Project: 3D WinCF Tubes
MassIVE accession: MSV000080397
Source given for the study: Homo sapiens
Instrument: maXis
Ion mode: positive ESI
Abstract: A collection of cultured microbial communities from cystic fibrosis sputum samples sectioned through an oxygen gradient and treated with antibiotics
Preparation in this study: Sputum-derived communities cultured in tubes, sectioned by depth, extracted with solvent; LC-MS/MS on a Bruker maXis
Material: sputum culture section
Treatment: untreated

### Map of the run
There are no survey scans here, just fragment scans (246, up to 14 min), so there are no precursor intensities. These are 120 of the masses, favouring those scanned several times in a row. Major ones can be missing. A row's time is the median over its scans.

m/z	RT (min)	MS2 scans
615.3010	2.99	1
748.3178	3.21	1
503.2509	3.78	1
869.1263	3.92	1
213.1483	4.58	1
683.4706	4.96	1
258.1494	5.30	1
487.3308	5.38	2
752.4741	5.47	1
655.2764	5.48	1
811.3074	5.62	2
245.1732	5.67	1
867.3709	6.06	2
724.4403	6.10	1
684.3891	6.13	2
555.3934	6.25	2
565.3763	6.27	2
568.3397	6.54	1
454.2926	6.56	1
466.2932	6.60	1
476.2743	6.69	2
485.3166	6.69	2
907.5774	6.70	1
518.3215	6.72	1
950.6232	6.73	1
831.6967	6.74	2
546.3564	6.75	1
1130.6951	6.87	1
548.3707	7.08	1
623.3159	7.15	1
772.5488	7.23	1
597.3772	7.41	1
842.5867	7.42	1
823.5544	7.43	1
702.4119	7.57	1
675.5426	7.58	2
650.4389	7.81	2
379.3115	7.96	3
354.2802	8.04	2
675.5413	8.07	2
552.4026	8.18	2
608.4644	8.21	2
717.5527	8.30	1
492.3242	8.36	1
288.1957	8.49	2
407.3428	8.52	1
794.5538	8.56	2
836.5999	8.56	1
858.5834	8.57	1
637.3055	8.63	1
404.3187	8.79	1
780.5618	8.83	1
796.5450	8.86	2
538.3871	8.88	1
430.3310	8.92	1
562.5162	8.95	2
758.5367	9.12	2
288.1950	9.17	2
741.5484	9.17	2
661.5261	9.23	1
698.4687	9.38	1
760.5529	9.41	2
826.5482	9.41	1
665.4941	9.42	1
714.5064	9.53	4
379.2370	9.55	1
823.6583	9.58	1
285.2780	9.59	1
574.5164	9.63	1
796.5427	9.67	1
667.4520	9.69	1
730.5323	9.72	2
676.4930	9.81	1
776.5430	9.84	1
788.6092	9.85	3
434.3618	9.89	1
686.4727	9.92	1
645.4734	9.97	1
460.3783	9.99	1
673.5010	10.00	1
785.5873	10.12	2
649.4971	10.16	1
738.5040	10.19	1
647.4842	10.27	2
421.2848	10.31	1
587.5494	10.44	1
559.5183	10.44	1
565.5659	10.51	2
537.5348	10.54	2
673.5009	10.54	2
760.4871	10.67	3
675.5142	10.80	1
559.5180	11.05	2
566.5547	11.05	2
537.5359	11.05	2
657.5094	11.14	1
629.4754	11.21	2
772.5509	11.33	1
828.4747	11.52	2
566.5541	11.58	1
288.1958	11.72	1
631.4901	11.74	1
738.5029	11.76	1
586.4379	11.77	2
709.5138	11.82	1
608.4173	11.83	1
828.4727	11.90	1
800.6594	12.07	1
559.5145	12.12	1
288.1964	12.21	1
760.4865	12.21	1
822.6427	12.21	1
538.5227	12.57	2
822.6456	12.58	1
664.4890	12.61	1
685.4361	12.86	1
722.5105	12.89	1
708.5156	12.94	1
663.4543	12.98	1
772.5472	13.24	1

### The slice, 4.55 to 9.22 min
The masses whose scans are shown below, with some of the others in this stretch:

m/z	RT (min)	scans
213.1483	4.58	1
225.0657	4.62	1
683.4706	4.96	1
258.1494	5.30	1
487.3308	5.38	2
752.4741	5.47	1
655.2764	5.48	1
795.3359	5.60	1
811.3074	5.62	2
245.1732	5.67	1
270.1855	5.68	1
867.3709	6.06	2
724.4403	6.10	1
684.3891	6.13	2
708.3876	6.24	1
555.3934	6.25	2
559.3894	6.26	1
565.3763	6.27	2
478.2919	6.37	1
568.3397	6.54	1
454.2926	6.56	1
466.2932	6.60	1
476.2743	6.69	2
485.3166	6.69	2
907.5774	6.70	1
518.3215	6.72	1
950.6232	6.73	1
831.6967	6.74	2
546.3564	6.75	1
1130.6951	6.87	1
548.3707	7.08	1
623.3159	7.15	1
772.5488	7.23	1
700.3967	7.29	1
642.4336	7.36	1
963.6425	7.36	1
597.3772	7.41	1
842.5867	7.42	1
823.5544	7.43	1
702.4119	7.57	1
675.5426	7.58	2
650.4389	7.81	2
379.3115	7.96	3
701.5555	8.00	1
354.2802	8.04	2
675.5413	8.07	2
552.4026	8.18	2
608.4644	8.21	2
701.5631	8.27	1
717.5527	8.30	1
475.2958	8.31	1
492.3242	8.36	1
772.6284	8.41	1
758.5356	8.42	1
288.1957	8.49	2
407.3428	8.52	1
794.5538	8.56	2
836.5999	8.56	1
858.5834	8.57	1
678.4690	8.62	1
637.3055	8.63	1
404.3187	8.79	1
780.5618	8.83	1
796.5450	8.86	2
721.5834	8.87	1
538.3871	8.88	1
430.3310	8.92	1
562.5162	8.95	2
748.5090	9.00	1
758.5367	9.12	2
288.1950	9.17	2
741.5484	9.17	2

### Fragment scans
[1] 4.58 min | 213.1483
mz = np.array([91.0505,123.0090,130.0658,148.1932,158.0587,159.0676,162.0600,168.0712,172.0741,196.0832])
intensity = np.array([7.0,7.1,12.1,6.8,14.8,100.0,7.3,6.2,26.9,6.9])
No confident match or formula.

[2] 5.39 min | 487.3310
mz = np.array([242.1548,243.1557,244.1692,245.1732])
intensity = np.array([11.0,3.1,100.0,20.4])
Likely HHQ, CCCCCCCc1cc(=O)c2ccccc2[nH]1 (C16H21NO, [2M+H]+). Another ion of the same compound would help confirm this. Estimated probability 0.81.
Peaks: 244.1692 C16H22NO+; 242.1548 C16H20NO+

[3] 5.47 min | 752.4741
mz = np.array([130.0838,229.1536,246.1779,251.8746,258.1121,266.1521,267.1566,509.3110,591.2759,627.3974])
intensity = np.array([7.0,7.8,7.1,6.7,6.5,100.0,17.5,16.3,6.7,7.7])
Unknown.

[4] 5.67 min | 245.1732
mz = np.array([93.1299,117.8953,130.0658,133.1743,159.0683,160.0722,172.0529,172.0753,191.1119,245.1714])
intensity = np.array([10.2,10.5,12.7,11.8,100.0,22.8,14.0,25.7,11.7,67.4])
Ion formula probably C16H22NO+. The selected precursor is its M+1 isotope peak. Estimated probability 0.61.

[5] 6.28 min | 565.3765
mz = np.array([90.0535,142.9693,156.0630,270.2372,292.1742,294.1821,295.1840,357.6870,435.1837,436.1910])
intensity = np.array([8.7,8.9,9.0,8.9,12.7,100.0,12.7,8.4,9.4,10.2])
Ion formula probably C36H50N2NaO2+. Another ion of the same compound would help confirm this. Estimated probability 0.73.
Peaks: 90.0535 C3H8NO2+

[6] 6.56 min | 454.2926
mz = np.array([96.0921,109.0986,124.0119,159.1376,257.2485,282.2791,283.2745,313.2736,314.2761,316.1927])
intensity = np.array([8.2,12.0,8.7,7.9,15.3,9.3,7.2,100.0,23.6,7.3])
LPE 16:0, C21H44NO7P, [M+H]+; lysophosphatidylethanolamine by its class-specific fragments.
Peaks: 313.2736 C19H37O3+; 282.2791 C18H36NO+; 257.2485 C16H33O2+; 159.1376 C9H19O2+

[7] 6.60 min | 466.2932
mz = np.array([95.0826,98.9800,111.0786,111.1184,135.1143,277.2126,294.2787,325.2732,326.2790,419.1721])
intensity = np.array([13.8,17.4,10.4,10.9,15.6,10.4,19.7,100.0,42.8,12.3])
lysophosphatidylethanolamine; LPE 17:1; C22H44NO7P; [M+H]+.
Peaks: 325.2732 C20H37O3+; 294.2787 C19H36NO+

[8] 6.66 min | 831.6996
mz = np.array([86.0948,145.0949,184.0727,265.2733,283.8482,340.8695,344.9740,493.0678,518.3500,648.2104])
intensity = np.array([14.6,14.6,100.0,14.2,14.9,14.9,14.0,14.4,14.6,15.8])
Ion formula probably C47H96N2O7P+. A better scan would help confirm this.

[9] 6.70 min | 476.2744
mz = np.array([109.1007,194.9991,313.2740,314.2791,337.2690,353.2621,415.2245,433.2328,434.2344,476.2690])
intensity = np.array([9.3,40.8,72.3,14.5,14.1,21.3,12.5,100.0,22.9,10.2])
Tentatively the lipid LPE 16:0 (C21H44NO7P, [M+Na]+). Estimated probability 0.62.
Peaks: 476.2690 C21H44NNaO7P+ precursor; 433.2328 C19H39NaO7P+; 353.2621 C19H38NaO4+; 337.2690 C19H38NaO3+; 313.2740 C19H37O3+; 109.1007 C8H13+

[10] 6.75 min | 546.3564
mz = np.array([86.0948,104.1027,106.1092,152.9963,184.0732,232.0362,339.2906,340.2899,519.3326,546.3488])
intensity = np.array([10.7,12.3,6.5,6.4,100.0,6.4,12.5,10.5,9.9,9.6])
C28H53NO7P+; most likely C28H52NO7P as [M+H]+. No structure assigned. Estimated probability 0.73.
Peaks: 546.3488 C28H53NO7P+ precursor; 339.2906 C21H39O3+; 232.0362 C8H11NO5P+; 86.0948 C5H12N+

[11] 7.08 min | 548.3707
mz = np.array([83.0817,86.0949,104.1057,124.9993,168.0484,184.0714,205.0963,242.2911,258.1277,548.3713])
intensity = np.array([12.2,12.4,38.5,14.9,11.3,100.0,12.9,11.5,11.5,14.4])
[M+H]+ of LPC 20:2, C28H54NO7P (rule-based lipid annotation).
Peaks: 548.3713 C28H55NO7P+ precursor; 124.9993 C2H6O4P+; 104.1057 C5H14NO+; 86.0949 C5H12N+

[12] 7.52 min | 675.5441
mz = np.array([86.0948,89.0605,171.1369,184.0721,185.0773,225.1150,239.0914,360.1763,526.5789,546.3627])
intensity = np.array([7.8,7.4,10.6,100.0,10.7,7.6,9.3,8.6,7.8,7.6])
sphingomyelin; SM 32:1;O2; C37H75N2O6P; [M+H]+. Only the total of carbons and double bonds is known.
Peaks: 171.1369 C10H19O2+; 86.0948 C5H12N+

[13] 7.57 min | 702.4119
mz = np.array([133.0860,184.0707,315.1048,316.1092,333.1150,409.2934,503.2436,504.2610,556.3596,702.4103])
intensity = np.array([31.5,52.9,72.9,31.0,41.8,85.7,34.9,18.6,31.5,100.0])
Level 4: C39H61NO8P+.
Peaks: 702.4103 C39H61NO8P+ precursor; 409.2934 C24H41O5+

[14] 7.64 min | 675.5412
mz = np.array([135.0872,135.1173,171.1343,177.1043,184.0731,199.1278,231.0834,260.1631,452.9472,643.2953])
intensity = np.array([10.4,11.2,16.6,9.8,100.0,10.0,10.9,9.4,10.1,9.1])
SM 32:1;O2, C37H75N2O6P, [M+H]+; sphingomyelin by its class-specific fragments.
Peaks: 260.1631 C16H22NO2+; 135.1173 C10H15+

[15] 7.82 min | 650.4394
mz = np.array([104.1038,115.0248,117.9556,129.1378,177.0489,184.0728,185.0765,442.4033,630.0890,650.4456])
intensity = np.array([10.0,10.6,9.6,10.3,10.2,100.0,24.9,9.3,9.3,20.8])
Probably PC 25:1;O, C33H64NO9P, as [M+H]+. Estimated probability 0.74.
Peaks: 442.4033 C30H52NO+

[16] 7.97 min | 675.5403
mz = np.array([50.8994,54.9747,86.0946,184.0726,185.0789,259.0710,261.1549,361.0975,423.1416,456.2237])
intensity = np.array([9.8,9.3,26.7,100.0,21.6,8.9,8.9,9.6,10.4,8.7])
SM 32:1;O2, C37H75N2O6P, [M+H]+; sphingomyelin by its class-specific fragments.

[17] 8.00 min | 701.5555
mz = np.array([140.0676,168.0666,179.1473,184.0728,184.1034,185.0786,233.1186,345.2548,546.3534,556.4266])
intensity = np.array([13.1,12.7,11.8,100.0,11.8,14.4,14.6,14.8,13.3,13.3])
Fragments are those of a sphingomyelin. Mass fits SM 34:2;O2, C39H77N2O6P, as [M+H]+.

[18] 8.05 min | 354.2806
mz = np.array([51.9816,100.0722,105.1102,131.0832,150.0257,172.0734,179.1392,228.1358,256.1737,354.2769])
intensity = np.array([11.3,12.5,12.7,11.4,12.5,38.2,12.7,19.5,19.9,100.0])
Composition C24H36NO+; not identified further. A better scan would help confirm this. Much of the strong signal is not assigned to this ion.

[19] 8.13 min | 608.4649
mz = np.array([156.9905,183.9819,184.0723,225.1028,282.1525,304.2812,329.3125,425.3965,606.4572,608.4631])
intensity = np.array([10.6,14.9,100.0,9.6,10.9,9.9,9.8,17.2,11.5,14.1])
[M+H]+ of LPC 24:0, C32H66NO7P (rule-based lipid annotation).
Peaks: 425.3965 C27H53O3+; 304.2812 C17H38NO3+; 156.9905 C2H6O6P+

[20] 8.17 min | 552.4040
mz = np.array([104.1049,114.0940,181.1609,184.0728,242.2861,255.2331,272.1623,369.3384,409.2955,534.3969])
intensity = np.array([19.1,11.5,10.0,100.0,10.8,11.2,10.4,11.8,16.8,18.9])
Tentatively the lipid LPC 20:0 (C28H58NO7P, [M+H]+). Estimated probability 0.57.
Peaks: 255.2331 C16H31O2+

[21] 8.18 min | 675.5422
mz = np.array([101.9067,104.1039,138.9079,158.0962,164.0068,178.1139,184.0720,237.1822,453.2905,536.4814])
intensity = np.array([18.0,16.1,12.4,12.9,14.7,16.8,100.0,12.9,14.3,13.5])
Probably SM 32:1;O2, C37H75N2O6P, as [M+H]+.

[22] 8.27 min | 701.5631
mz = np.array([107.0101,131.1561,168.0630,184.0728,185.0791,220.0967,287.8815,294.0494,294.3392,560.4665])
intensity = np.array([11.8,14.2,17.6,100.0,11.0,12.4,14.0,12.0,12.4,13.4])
Ion formula probably C39H78N2O6P+. A better scan would help confirm this.

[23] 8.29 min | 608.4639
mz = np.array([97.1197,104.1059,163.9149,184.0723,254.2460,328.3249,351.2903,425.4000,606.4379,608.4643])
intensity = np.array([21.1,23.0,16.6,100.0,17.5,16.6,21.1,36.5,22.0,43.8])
Fragments are those of a lysophosphatidylcholine. Mass fits LPC 24:0, C32H66NO7P, as [M+H]+.
Peaks: 608.4643 C32H67NO7P+ precursor; 254.2460 C16H32NO+; 104.1059 C5H14NO+

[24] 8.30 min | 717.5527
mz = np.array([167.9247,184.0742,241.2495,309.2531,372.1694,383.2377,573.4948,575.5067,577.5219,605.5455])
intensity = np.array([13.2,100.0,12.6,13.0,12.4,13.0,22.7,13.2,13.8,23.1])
Ion formula probably C39H78N2O7P+.

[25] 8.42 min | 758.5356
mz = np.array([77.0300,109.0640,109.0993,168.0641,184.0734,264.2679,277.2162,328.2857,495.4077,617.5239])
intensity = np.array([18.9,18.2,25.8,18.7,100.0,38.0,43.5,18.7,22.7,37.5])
Ion formula probably C41H77NO9P+. Estimated probability 0.57.
Peaks: 617.5239 C36H74O5P+; 328.2857 C19H38NO3+; 277.2162 C18H29O2+; 264.2679 C18H34N+; 168.0641 C8H10NO3+; 109.0640 C7H9O+

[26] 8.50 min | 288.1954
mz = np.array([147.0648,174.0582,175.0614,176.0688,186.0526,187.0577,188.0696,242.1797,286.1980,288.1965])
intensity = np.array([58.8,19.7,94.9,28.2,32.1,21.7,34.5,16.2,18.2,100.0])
Composition C18H26NO2+; not identified further. Much of the strong signal is not assigned to this ion.

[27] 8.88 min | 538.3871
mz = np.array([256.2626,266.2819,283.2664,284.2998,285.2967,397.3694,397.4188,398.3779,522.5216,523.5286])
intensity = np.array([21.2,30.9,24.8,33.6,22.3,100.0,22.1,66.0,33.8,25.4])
Lipid: LPE 22:0 (C27H56NO7P, [M+H]+).
Peaks: 397.3694 C25H49O3+; 266.2819 C18H36N+; 256.2626 C16H34NO+

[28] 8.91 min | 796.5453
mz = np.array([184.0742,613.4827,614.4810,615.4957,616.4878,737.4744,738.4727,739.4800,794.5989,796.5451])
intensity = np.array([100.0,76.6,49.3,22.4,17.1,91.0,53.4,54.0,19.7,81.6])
Composition C42H80NNaO9P+; not identified further. Estimated probability 0.98.
Peaks: 796.5451 C42H80NNaO9P+ precursor; 739.4800 C39H73NaO9P+; 737.4744 C39H71NaO9P+

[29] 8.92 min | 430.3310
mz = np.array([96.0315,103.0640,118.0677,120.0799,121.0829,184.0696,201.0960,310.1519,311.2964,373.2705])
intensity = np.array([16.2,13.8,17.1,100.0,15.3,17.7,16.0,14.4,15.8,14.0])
Ion formula probably C27H44NO3+.

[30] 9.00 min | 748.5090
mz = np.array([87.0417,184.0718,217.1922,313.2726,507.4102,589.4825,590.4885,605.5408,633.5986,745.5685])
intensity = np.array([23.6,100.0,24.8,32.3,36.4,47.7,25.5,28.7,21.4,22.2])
No annotation.

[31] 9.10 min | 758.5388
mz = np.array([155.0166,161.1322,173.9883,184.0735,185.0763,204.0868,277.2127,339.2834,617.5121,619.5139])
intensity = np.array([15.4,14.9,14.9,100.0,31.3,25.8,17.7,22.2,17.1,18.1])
Ion formula probably C41H77NO9P+. A better scan would help confirm this. Estimated probability 0.72.
Peaks: 617.5121 C39H69O5+; 204.0868 C8H14NO5+; 161.1322 C12H17+

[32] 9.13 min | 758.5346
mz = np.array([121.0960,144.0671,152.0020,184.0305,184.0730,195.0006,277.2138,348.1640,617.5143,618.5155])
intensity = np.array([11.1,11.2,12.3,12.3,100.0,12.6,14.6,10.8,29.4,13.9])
Ion formula probably C41H77NO9P+. Estimated probability 0.74.
Peaks: 617.5143 C39H69O5+; 277.2138 C18H29O2+

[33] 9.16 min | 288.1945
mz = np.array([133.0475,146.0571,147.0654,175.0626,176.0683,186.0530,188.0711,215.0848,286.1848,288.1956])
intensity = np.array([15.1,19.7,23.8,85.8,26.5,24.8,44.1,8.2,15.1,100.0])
Composition C18H26NO2+; not identified further. Estimated probability 0.92.
Peaks: 288.1956 C18H26NO2+ precursor; 188.0711 C11H10NO2+

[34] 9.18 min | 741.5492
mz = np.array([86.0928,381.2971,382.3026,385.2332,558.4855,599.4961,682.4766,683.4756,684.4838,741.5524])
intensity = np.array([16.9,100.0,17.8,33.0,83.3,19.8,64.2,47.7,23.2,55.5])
Ion formula probably C41H78N2O7P+.
Peaks: 741.5524 C41H78N2O7P+ precursor; 683.4756 C37H68N2O7P+; 682.4766 C38H69NO7P+; 558.4855 C36H64NO3+

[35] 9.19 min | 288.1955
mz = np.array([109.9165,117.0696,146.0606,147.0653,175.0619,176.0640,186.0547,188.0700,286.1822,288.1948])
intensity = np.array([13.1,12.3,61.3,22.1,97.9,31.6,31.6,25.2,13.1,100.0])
Composition C18H26NO2+; not identified further. Estimated probability 0.96. Class: Quinolines and derivatives.
Peaks: 288.1948 C18H26NO2+ precursor; 188.0700 C11H10NO2+; 146.0606 C9H8NO+; 117.0696 C9H9+

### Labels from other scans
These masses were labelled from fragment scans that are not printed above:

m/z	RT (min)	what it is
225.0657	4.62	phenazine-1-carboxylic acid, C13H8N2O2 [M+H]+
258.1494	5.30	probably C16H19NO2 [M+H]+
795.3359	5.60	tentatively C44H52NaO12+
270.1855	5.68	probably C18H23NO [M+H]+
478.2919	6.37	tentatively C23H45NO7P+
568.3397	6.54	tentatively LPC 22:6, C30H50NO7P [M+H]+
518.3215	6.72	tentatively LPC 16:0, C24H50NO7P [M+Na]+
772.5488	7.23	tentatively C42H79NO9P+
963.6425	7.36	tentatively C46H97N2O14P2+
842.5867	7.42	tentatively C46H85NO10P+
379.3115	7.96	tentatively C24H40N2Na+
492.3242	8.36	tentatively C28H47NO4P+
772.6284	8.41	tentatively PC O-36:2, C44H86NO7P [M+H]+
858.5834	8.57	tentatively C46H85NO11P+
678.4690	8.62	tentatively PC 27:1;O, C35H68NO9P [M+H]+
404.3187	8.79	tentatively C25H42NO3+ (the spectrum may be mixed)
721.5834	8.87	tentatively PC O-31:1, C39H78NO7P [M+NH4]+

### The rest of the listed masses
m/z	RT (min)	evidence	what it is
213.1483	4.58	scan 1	unassigned
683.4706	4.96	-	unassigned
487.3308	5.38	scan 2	likely HHQ, C16H21NO [2M+H]+
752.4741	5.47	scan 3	unassigned
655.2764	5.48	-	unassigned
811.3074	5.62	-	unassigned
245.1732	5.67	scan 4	perhaps an isotope peak of C16H22NO+
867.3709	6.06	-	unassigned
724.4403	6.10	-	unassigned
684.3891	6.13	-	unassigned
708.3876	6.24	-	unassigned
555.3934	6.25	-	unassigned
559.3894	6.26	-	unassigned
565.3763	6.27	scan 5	tentatively C36H50N2NaO2+
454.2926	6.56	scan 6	LPE 16:0, C21H44NO7P [M+H]+
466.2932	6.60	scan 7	LPE 17:1, C22H44NO7P [M+H]+
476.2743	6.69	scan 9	tentatively LPE 16:0, C21H44NO7P [M+Na]+
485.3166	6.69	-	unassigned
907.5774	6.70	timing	probably [2M+H]+ of the molecule that gives 476.2743 (tentatively LPE 16:0)
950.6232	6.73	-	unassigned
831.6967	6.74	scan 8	tentatively C47H96N2O7P+
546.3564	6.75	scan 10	probably C28H52NO7P [M+H]+
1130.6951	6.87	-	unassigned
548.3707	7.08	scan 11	LPC 20:2, C28H54NO7P [M+H]+
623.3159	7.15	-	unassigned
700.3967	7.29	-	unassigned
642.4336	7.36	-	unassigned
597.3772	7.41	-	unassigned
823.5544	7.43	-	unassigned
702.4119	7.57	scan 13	C39H61NO8P+
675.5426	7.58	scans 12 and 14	SM 32:1;O2, C37H75N2O6P [M+H]+
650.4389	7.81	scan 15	likely PC 25:1;O, C33H64NO9P [M+H]+
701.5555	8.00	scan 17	SM 34:2;O2, C39H77N2O6P [M+H]+
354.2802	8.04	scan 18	probably C24H36NO+ (the spectrum may be mixed)
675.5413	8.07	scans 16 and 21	SM 32:1;O2, C37H75N2O6P [M+H]+
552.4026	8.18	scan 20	tentatively LPC 20:0, C28H58NO7P [M+H]+
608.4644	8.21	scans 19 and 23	LPC 24:0, C32H66NO7P [M+H]+
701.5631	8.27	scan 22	tentatively C39H78N2O6P+
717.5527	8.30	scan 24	tentatively C39H78N2O7P+
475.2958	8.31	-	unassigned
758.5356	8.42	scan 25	tentatively C41H77NO9P+
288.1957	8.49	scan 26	probably C18H26NO2+ (the spectrum may be mixed)
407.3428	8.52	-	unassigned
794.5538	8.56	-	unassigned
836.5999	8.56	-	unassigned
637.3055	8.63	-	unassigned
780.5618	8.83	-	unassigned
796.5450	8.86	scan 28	C42H80NNaO9P+
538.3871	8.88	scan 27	LPE 22:0, C27H56NO7P [M+H]+
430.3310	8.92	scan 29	tentatively C27H44NO3+
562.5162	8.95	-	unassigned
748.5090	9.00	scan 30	unassigned
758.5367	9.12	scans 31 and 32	tentatively C41H77NO9P+
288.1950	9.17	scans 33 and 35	C18H26NO2+
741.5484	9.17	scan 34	tentatively C41H78N2O7P+

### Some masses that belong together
- At 6.69 min, 2 masses probably come from one molecule, tentatively LPE 16:0 (C21H44NO7P): 476.2743 [M+Na]+ and 907.5774 [2M+H]+.